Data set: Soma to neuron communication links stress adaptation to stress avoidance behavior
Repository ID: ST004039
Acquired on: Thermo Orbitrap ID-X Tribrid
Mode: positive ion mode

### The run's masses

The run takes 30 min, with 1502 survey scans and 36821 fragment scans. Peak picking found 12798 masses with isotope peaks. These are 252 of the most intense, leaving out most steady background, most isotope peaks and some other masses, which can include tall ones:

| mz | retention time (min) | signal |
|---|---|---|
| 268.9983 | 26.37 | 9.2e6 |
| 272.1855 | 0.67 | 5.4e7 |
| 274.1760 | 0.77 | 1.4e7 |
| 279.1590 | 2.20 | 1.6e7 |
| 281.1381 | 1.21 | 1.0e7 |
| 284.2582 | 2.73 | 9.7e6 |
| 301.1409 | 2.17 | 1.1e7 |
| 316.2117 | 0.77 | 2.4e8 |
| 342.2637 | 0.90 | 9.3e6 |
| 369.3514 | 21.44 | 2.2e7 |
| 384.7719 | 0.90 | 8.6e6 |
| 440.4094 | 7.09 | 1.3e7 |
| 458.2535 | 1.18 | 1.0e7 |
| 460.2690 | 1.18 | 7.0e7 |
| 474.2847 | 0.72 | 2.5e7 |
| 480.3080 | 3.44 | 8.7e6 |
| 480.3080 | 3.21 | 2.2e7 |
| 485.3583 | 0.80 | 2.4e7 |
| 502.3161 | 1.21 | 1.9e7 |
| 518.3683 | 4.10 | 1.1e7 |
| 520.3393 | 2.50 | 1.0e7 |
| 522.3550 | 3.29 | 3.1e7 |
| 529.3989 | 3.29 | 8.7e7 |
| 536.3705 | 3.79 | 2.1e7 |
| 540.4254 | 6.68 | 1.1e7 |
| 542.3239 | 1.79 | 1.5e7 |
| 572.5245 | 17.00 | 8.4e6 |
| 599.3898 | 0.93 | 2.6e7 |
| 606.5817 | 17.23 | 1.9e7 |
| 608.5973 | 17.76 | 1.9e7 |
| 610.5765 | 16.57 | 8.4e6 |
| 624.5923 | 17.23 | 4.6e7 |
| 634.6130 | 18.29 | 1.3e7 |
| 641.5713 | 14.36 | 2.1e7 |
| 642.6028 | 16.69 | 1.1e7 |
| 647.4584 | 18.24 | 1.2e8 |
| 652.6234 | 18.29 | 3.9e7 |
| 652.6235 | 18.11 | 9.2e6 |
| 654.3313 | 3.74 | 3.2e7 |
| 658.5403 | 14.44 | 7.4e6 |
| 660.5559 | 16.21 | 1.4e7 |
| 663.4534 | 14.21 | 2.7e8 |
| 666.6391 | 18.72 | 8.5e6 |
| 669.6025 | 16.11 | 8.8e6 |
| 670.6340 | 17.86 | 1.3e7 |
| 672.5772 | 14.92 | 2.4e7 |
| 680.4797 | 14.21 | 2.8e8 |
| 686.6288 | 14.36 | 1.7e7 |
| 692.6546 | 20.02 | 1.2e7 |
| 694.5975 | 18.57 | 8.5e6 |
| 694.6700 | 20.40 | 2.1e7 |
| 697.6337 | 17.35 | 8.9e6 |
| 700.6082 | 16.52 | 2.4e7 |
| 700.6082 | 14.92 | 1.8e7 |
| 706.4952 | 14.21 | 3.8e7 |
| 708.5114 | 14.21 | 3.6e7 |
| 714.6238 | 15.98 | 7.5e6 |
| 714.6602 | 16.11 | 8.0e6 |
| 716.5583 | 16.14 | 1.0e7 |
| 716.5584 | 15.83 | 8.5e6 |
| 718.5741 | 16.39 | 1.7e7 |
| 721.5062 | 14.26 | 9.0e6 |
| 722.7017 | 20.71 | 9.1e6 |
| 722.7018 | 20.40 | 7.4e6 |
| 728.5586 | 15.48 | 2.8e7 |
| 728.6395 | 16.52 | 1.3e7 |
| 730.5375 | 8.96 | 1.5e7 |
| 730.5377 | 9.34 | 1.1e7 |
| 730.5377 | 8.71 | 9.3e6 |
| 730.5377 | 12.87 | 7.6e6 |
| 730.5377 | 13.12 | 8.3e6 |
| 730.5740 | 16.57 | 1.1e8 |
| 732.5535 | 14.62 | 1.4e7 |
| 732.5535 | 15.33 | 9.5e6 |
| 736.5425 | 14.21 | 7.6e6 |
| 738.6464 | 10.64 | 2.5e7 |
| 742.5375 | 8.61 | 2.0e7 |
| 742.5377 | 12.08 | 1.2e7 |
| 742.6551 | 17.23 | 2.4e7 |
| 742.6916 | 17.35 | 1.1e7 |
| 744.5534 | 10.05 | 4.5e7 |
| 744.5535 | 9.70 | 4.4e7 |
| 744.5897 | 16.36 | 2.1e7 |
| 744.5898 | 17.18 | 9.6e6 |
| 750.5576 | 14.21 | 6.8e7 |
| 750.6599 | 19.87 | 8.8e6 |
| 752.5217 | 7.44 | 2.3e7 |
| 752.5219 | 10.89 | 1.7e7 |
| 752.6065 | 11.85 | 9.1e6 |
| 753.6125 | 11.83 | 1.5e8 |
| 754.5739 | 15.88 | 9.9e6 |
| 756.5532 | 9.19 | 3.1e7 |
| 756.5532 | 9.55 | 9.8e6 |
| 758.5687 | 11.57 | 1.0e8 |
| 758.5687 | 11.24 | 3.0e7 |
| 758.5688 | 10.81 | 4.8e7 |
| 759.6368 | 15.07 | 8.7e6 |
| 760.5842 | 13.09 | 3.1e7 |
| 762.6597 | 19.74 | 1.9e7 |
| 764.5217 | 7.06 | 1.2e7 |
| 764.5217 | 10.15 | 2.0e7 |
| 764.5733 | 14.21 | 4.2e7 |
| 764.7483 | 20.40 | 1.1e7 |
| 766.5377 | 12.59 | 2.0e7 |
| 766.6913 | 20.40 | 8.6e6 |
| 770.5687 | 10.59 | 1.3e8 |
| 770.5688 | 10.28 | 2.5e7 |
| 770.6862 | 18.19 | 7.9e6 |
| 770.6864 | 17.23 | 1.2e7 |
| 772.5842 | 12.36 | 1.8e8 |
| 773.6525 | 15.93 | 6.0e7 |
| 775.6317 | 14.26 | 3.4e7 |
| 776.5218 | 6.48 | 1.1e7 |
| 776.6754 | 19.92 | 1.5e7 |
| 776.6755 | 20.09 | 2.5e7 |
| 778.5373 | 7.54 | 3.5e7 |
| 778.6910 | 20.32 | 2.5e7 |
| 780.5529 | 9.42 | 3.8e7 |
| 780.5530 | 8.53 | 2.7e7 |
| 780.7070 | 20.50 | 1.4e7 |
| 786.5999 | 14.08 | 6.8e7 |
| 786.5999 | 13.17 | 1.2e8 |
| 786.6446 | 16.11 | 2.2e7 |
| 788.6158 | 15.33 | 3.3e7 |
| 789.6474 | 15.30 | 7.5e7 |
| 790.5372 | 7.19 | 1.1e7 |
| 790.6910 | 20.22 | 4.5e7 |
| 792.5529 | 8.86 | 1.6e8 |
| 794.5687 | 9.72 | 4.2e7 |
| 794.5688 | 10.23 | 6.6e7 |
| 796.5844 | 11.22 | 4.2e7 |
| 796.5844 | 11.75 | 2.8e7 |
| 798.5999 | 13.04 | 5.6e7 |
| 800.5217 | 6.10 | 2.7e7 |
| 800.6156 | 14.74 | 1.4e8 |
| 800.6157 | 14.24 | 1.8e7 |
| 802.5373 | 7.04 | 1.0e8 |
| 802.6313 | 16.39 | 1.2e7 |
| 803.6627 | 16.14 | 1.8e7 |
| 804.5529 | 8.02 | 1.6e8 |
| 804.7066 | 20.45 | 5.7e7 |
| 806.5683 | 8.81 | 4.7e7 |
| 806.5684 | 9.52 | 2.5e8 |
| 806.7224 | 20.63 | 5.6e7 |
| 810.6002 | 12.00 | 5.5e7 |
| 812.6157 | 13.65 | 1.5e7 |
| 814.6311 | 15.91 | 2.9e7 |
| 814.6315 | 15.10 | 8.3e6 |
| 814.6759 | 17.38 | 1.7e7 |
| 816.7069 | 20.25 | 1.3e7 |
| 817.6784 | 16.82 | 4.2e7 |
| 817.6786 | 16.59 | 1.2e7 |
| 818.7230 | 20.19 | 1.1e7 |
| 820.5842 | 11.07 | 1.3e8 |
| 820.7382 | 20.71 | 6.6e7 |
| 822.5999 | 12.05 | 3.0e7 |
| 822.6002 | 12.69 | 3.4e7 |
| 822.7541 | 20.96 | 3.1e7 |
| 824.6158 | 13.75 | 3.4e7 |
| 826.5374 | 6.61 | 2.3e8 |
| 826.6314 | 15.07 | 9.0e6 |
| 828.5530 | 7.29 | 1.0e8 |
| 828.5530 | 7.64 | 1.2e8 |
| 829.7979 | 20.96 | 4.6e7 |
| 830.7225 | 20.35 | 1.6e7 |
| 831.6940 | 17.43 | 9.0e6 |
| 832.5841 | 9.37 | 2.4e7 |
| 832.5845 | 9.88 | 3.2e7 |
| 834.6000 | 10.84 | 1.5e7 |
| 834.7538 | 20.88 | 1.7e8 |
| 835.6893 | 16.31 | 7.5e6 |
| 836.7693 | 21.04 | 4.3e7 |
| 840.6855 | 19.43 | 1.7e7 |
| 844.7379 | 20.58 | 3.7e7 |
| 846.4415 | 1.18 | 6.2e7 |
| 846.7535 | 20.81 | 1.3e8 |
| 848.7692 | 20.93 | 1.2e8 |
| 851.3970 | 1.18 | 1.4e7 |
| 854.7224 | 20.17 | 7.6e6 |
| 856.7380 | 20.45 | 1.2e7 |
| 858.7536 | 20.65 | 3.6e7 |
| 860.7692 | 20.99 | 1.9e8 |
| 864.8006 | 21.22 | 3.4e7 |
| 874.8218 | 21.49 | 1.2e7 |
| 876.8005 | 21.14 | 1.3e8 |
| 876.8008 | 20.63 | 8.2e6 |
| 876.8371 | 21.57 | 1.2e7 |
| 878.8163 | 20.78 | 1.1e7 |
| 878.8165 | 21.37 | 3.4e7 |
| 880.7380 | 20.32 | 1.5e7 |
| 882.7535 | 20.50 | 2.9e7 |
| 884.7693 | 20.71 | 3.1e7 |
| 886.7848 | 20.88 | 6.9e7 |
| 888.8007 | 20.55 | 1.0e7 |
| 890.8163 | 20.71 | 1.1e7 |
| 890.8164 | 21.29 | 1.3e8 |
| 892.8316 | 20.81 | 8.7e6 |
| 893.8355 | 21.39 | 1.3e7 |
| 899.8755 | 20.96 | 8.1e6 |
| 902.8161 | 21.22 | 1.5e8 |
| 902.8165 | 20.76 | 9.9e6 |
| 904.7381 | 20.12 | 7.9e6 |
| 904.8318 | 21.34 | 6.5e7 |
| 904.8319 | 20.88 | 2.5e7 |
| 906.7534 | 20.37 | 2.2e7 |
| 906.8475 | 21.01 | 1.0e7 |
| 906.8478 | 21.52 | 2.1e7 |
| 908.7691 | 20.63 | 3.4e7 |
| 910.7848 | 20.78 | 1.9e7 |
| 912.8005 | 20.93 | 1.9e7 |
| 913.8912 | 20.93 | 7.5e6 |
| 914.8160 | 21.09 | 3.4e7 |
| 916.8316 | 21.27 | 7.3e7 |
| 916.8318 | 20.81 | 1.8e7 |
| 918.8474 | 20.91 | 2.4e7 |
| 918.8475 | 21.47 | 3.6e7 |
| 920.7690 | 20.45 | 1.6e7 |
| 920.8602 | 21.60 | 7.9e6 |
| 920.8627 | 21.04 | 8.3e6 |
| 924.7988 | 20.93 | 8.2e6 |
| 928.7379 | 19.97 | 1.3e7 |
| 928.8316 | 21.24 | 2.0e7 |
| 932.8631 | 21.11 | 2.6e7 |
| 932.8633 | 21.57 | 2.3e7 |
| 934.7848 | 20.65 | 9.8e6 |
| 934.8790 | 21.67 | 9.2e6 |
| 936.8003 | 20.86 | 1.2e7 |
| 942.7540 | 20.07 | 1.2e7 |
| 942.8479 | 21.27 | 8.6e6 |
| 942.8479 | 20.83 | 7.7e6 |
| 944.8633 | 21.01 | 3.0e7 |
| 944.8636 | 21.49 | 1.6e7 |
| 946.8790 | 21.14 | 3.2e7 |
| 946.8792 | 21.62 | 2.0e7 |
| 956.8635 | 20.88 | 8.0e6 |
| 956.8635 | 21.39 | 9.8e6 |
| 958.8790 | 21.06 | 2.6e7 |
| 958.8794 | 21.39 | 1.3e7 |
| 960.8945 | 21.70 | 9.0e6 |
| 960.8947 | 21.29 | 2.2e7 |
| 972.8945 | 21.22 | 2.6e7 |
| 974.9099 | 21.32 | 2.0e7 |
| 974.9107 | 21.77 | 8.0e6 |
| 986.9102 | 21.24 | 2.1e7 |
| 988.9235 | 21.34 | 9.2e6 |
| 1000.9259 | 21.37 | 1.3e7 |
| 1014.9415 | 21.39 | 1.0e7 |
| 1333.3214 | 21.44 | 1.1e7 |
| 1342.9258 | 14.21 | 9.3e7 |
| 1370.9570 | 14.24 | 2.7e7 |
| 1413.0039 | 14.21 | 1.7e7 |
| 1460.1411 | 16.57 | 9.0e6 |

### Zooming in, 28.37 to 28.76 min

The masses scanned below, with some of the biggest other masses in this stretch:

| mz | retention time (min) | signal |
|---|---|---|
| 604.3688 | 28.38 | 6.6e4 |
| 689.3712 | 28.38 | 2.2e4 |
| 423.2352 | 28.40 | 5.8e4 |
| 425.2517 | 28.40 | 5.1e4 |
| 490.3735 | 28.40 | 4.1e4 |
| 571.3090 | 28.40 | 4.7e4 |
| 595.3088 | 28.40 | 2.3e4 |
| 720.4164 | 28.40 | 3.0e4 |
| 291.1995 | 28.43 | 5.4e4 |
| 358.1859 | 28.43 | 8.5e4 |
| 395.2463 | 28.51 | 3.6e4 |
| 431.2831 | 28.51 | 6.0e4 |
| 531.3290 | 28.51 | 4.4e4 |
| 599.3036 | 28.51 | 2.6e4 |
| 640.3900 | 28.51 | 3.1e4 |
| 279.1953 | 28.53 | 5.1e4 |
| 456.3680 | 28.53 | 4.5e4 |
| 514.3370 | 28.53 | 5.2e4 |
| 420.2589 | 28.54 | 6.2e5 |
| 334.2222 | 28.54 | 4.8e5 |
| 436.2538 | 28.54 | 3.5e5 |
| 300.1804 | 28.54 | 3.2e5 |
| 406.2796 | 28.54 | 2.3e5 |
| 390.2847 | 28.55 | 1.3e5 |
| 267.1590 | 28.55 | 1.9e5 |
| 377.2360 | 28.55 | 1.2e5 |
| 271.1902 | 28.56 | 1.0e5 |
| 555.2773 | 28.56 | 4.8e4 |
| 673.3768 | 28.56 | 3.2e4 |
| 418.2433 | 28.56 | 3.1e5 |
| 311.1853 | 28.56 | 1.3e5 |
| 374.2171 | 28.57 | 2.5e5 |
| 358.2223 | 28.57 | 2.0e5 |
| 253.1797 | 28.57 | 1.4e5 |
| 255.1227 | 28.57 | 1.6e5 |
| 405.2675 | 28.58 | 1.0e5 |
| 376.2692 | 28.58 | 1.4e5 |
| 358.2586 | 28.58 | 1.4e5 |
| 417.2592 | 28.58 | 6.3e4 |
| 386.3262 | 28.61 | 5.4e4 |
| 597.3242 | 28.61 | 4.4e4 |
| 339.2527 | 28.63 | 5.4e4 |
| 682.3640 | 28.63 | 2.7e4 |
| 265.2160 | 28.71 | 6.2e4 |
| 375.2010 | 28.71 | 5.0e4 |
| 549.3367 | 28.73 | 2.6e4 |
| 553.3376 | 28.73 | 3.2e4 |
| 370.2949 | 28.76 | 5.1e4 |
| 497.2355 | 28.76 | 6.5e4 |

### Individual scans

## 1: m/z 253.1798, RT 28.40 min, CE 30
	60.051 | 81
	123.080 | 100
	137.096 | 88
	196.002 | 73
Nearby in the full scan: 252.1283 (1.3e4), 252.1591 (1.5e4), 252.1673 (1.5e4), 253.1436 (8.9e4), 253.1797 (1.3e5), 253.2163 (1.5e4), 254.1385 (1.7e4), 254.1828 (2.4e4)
Ion formula C15H25O3+; adduct and structure open.
Peak formulas, by exact mass:
- 123.080: C8H11O+ (loss of C7H14O2)
- 137.096: C9H13O+ (loss of C6H12O2)

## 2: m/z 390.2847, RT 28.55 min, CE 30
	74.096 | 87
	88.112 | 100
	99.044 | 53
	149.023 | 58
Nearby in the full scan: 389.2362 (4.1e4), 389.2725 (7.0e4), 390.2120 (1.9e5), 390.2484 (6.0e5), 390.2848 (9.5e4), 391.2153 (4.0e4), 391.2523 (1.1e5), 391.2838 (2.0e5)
Ion formula probably C20H40NO6+. This scan alone may not settle the call. The spectrum may be mixed.
Peak formulas, by exact mass:
- 74.096: C4H12N+
- 88.112: C5H14N+
- 99.044: C5H7O2+
- 149.023: C8H5O3+

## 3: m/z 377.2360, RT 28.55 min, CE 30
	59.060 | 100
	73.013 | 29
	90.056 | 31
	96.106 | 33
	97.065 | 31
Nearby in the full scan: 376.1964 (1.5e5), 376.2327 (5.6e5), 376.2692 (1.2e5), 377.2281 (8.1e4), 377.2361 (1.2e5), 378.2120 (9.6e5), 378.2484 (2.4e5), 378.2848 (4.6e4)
Ion formula probably C18H34NO7+. The selected precursor is its M+1 isotope peak. The spectrum may be mixed.

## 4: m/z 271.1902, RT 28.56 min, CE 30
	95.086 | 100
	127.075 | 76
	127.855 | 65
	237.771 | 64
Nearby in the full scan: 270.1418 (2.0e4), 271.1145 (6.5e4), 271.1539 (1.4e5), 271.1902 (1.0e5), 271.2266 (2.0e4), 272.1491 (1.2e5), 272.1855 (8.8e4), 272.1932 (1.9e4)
Ion formula C15H27O4+; adduct and structure open.
Peak formulas, by exact mass:
- 95.086: C7H11+ (loss of C8H16O4)
- 127.075: C7H11O2+ (loss of C8H16O2)

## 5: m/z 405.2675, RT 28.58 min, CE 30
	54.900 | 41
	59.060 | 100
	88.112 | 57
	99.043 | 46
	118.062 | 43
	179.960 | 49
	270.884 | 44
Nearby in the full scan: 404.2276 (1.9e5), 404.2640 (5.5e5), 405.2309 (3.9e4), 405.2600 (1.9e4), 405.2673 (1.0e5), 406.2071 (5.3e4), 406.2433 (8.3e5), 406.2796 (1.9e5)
Ion formula probably C20H38NO7+. The selected precursor is its M+1 isotope peak.

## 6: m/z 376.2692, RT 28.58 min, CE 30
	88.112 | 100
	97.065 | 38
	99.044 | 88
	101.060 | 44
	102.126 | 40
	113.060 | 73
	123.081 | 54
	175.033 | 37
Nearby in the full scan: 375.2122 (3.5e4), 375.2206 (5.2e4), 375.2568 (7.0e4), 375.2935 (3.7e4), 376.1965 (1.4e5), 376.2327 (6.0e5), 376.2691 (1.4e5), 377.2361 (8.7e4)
Ion formula probably C19H38NO6+. This scan alone may not settle the call. The spectrum may be mixed.
Peak formulas, by exact mass:
- 88.112: C5H14N+
- 97.065: C6H9O+
- 99.044: C5H7O2+
- 101.060: C5H9O2+
- 113.060: C6H9O2+
- 123.081: C8H11O+

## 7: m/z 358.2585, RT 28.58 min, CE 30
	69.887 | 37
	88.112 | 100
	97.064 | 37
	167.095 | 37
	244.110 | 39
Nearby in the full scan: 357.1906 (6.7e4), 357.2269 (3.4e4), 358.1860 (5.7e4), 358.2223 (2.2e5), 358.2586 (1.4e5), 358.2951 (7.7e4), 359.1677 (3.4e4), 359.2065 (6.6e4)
Ion formula probably C19H36NO5+. This scan alone may not settle the call. The spectrum may be mixed.
Peak formulas, by exact mass:
- 88.112: C5H14N+
- 97.064: C6H9O+
- 167.095: C9H13NO2+•

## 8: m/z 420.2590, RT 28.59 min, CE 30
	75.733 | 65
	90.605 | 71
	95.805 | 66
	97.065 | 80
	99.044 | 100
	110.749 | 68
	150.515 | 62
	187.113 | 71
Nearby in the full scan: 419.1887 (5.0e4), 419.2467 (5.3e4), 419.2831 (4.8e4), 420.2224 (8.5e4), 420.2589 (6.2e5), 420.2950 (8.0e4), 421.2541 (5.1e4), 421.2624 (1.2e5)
Ion formula C20H38NO8+; adduct and structure open. This scan alone may not settle the call. Much of the strong signal is not assigned to this ion.

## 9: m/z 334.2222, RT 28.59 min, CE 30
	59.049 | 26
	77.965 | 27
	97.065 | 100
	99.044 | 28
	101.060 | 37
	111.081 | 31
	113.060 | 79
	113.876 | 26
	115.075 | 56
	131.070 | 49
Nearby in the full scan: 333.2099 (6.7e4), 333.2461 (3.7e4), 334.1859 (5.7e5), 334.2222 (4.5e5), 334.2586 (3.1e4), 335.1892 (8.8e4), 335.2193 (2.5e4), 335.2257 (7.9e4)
Ion C16H32NO6+, likely [M+NH4]+ of C16H28O6; structure open. The spectrum may be mixed.
Peak formulas, by exact mass:
- 59.049: C3H7O+
- 97.065: C6H9O+
- 99.044: C5H7O2+
- 101.060: C5H9O2+
- 111.081: C7H11O+
- 113.060: C6H9O2+
- 115.075: C6H11O2+
- 131.070: C6H11O3+

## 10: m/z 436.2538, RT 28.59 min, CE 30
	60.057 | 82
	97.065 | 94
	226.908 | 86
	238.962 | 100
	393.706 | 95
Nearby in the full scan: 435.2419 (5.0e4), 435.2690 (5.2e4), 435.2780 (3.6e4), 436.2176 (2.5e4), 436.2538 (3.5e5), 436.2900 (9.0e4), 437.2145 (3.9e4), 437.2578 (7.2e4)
Ion formula probably C20H38NO9+. Another ion of the same compound would help confirm this. Much of the strong signal is not assigned to this ion.

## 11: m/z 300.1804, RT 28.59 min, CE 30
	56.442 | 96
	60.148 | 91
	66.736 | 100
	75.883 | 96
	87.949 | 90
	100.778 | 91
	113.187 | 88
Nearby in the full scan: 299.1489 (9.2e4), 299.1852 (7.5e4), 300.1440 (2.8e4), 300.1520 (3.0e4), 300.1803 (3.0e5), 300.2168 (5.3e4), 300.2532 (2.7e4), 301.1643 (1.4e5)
Ion formula probably C15H26NO5+. This scan alone may not settle the call. Much of the strong signal is not assigned to this ion.

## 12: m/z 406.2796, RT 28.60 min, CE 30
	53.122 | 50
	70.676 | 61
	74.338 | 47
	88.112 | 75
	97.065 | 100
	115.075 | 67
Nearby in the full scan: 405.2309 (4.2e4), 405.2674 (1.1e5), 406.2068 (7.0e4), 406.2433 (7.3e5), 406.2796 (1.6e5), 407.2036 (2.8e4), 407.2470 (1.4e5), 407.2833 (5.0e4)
Ion formula probably C20H40NO7+. The spectrum may be mixed.
Structure candidates, most likely first:
- COCCCCCCNC(=O)CCCCCOC1OC(CO)C(O)C(O)C1C as [M+H]+ 9%
- CCCCC(CC)COC(=O)C(C)OC(=O)C(C)OC(=O)CCCCCO as [M+NH4]+ 3%
- other 88%
Peak formulas, by exact mass:
- 88.112: C5H14N+
- 97.065: C6H9O+
- 115.075: C6H11O2+

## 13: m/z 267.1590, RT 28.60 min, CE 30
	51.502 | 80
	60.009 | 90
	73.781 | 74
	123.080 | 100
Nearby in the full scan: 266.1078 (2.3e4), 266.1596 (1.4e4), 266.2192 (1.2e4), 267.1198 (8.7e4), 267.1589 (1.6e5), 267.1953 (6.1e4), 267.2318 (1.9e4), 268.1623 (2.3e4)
Ion formula probably C15H23O4+. This scan alone may not settle the call. Much of the strong signal is not assigned to this ion. The spectrum may be mixed.

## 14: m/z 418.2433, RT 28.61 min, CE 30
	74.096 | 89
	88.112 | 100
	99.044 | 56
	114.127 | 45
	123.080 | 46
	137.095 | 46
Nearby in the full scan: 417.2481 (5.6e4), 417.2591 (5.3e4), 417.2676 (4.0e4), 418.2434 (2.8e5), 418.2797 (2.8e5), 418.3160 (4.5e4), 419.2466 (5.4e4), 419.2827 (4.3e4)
Ion formula probably C20H36NO8+. This scan alone may not settle the call. The spectrum may be mixed.
Peak formulas, by exact mass:
- 74.096: C4H12N+
- 88.112: C5H14N+
- 99.044: C5H7O2+
- 114.127: C7H16N+
- 123.080: C8H11O+
- 137.095: C9H13O+

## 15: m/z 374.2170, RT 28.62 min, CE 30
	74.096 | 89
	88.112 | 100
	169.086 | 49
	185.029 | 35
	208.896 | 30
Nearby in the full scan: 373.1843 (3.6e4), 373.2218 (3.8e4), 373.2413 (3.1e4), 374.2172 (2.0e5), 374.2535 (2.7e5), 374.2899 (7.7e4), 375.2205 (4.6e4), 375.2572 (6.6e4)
Ion formula probably C18H32NO7+. This scan alone may not settle the call. The spectrum may be mixed.
Peak formulas, by exact mass:
- 74.096: C4H12N+
- 88.112: C5H14N+
- 169.086: C9H13O3+

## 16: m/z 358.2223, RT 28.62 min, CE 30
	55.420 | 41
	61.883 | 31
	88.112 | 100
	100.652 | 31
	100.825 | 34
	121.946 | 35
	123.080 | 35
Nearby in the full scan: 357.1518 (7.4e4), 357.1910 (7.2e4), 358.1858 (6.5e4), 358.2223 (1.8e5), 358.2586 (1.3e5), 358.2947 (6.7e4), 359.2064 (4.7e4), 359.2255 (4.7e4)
Ion formula probably C18H32NO6+. This scan alone may not settle the call. Much of the strong signal is not assigned to this ion. The spectrum may be mixed.

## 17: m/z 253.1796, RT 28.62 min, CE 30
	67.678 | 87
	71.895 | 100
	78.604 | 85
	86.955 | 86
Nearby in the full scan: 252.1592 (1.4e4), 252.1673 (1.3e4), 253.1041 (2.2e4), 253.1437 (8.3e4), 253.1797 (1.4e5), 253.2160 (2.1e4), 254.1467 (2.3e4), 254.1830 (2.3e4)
Ion formula C15H25O3+; adduct and structure open. This scan alone may not settle the call. Much of the strong signal is not assigned to this ion.

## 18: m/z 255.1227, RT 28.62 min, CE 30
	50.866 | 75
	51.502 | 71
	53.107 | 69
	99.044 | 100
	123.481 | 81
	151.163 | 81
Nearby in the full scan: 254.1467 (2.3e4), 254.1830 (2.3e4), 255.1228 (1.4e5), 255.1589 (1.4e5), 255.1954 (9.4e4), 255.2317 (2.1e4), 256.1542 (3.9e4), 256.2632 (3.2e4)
Ion formula probably C13H19O5+. Another ion of the same compound would help confirm this. Much of the strong signal is not assigned to this ion. The spectrum may be mixed.

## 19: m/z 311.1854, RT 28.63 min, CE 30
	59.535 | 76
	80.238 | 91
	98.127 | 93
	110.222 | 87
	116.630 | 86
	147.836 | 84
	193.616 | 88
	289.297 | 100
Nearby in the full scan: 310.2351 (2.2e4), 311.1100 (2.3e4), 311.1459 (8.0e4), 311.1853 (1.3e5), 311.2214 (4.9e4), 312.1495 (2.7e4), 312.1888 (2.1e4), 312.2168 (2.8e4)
Ion formula probably C17H27O5+. Another ion of the same compound would help confirm this. Much of the strong signal is not assigned to this ion. The spectrum may be mixed.

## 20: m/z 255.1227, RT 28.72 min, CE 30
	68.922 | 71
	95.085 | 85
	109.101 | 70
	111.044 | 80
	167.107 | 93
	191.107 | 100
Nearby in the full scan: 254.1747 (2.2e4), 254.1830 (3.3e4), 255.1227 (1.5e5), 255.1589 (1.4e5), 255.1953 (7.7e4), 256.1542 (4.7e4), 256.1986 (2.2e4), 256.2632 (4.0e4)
Ion formula probably C13H19O5+. This scan alone may not settle the call. The spectrum may be mixed.
Peak formulas, by exact mass:
- 95.085: C7H11+ (loss of C6H8O5)
- 109.101: C8H13+ (loss of C5H6O5)
- 111.044: C6H7O2+ (loss of C7H12O3)
- 167.107: C10H15O2+ (loss of C3H4O3)
- 191.107: C12H15O2+ (loss of CH2O2 + H2O)

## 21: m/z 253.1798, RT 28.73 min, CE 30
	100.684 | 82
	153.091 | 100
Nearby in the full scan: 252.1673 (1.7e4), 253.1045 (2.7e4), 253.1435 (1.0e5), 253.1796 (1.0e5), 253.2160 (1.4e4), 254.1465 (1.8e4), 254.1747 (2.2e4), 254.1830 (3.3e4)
Ion formula C15H25O3+; adduct and structure open. This scan alone may not settle the call. The spectrum may be mixed.
Peak formulas, by exact mass:
- 153.091: C9H13O2+ (loss of C6H12O)

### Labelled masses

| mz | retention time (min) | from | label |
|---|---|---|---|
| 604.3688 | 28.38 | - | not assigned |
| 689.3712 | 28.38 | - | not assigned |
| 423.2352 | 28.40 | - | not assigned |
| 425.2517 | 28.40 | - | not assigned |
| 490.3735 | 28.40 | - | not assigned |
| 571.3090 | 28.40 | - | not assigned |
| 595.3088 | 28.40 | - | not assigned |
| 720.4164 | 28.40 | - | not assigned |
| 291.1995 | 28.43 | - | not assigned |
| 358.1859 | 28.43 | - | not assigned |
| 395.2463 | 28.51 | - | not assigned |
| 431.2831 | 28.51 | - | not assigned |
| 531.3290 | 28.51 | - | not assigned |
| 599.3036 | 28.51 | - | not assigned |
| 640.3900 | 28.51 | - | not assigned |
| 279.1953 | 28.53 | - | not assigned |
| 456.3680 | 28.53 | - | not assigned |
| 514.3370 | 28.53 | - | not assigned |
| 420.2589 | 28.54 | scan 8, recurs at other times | probably C20H38NO8+ (the spectrum may be mixed) (perhaps background, or a peak's tail) |
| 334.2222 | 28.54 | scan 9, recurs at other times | probably C16H28O6 [M+NH4]+ (the spectrum may be mixed) (perhaps background, or a peak's tail) |
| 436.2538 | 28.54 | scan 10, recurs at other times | tentatively C20H38NO9+ (the spectrum may be mixed) (perhaps background, or a peak's tail) |
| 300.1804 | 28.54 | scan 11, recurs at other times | tentatively C15H26NO5+ (the spectrum may be mixed) (perhaps background, or a peak's tail) |
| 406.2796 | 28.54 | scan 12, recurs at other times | tentatively C20H40NO7+ (the spectrum may be mixed) (perhaps background, or a peak's tail) |
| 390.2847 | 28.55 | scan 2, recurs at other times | tentatively C20H40NO6+ (the spectrum may be mixed) (perhaps background, or a peak's tail) |
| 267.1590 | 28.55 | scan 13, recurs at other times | tentatively C15H23O4+ (the spectrum may be mixed) (perhaps background, or a peak's tail) |
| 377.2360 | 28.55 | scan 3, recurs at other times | perhaps an isotope peak of C18H34NO7+ (perhaps background, or a peak's tail) |
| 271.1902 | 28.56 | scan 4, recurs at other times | C15H27O4+ (perhaps background, or a peak's tail) |
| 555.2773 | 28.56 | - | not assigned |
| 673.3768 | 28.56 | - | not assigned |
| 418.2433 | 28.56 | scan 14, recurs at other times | tentatively C20H36NO8+ (the spectrum may be mixed) (perhaps background, or a peak's tail) |
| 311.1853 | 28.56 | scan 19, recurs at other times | tentatively C17H27O5+ (the spectrum may be mixed) (perhaps background, or a peak's tail) |
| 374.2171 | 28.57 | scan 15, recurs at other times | tentatively C18H32NO7+ (the spectrum may be mixed) (perhaps background, or a peak's tail) |
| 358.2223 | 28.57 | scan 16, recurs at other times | tentatively C18H32NO6+ (the spectrum may be mixed) (perhaps background, or a peak's tail) |
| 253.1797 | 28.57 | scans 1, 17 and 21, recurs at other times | C15H25O3+ (perhaps background, or a peak's tail) |
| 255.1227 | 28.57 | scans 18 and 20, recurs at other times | tentatively C13H19O5+ (the spectrum may be mixed) (perhaps background, or a peak's tail) |
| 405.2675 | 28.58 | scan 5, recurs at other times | perhaps an isotope peak of C20H38NO7+ (perhaps background, or a peak's tail) |
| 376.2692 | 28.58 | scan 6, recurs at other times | tentatively C19H38NO6+ (the spectrum may be mixed) (perhaps background, or a peak's tail) |
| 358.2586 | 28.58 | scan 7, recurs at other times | tentatively C19H36NO5+ (the spectrum may be mixed) (perhaps background, or a peak's tail) |
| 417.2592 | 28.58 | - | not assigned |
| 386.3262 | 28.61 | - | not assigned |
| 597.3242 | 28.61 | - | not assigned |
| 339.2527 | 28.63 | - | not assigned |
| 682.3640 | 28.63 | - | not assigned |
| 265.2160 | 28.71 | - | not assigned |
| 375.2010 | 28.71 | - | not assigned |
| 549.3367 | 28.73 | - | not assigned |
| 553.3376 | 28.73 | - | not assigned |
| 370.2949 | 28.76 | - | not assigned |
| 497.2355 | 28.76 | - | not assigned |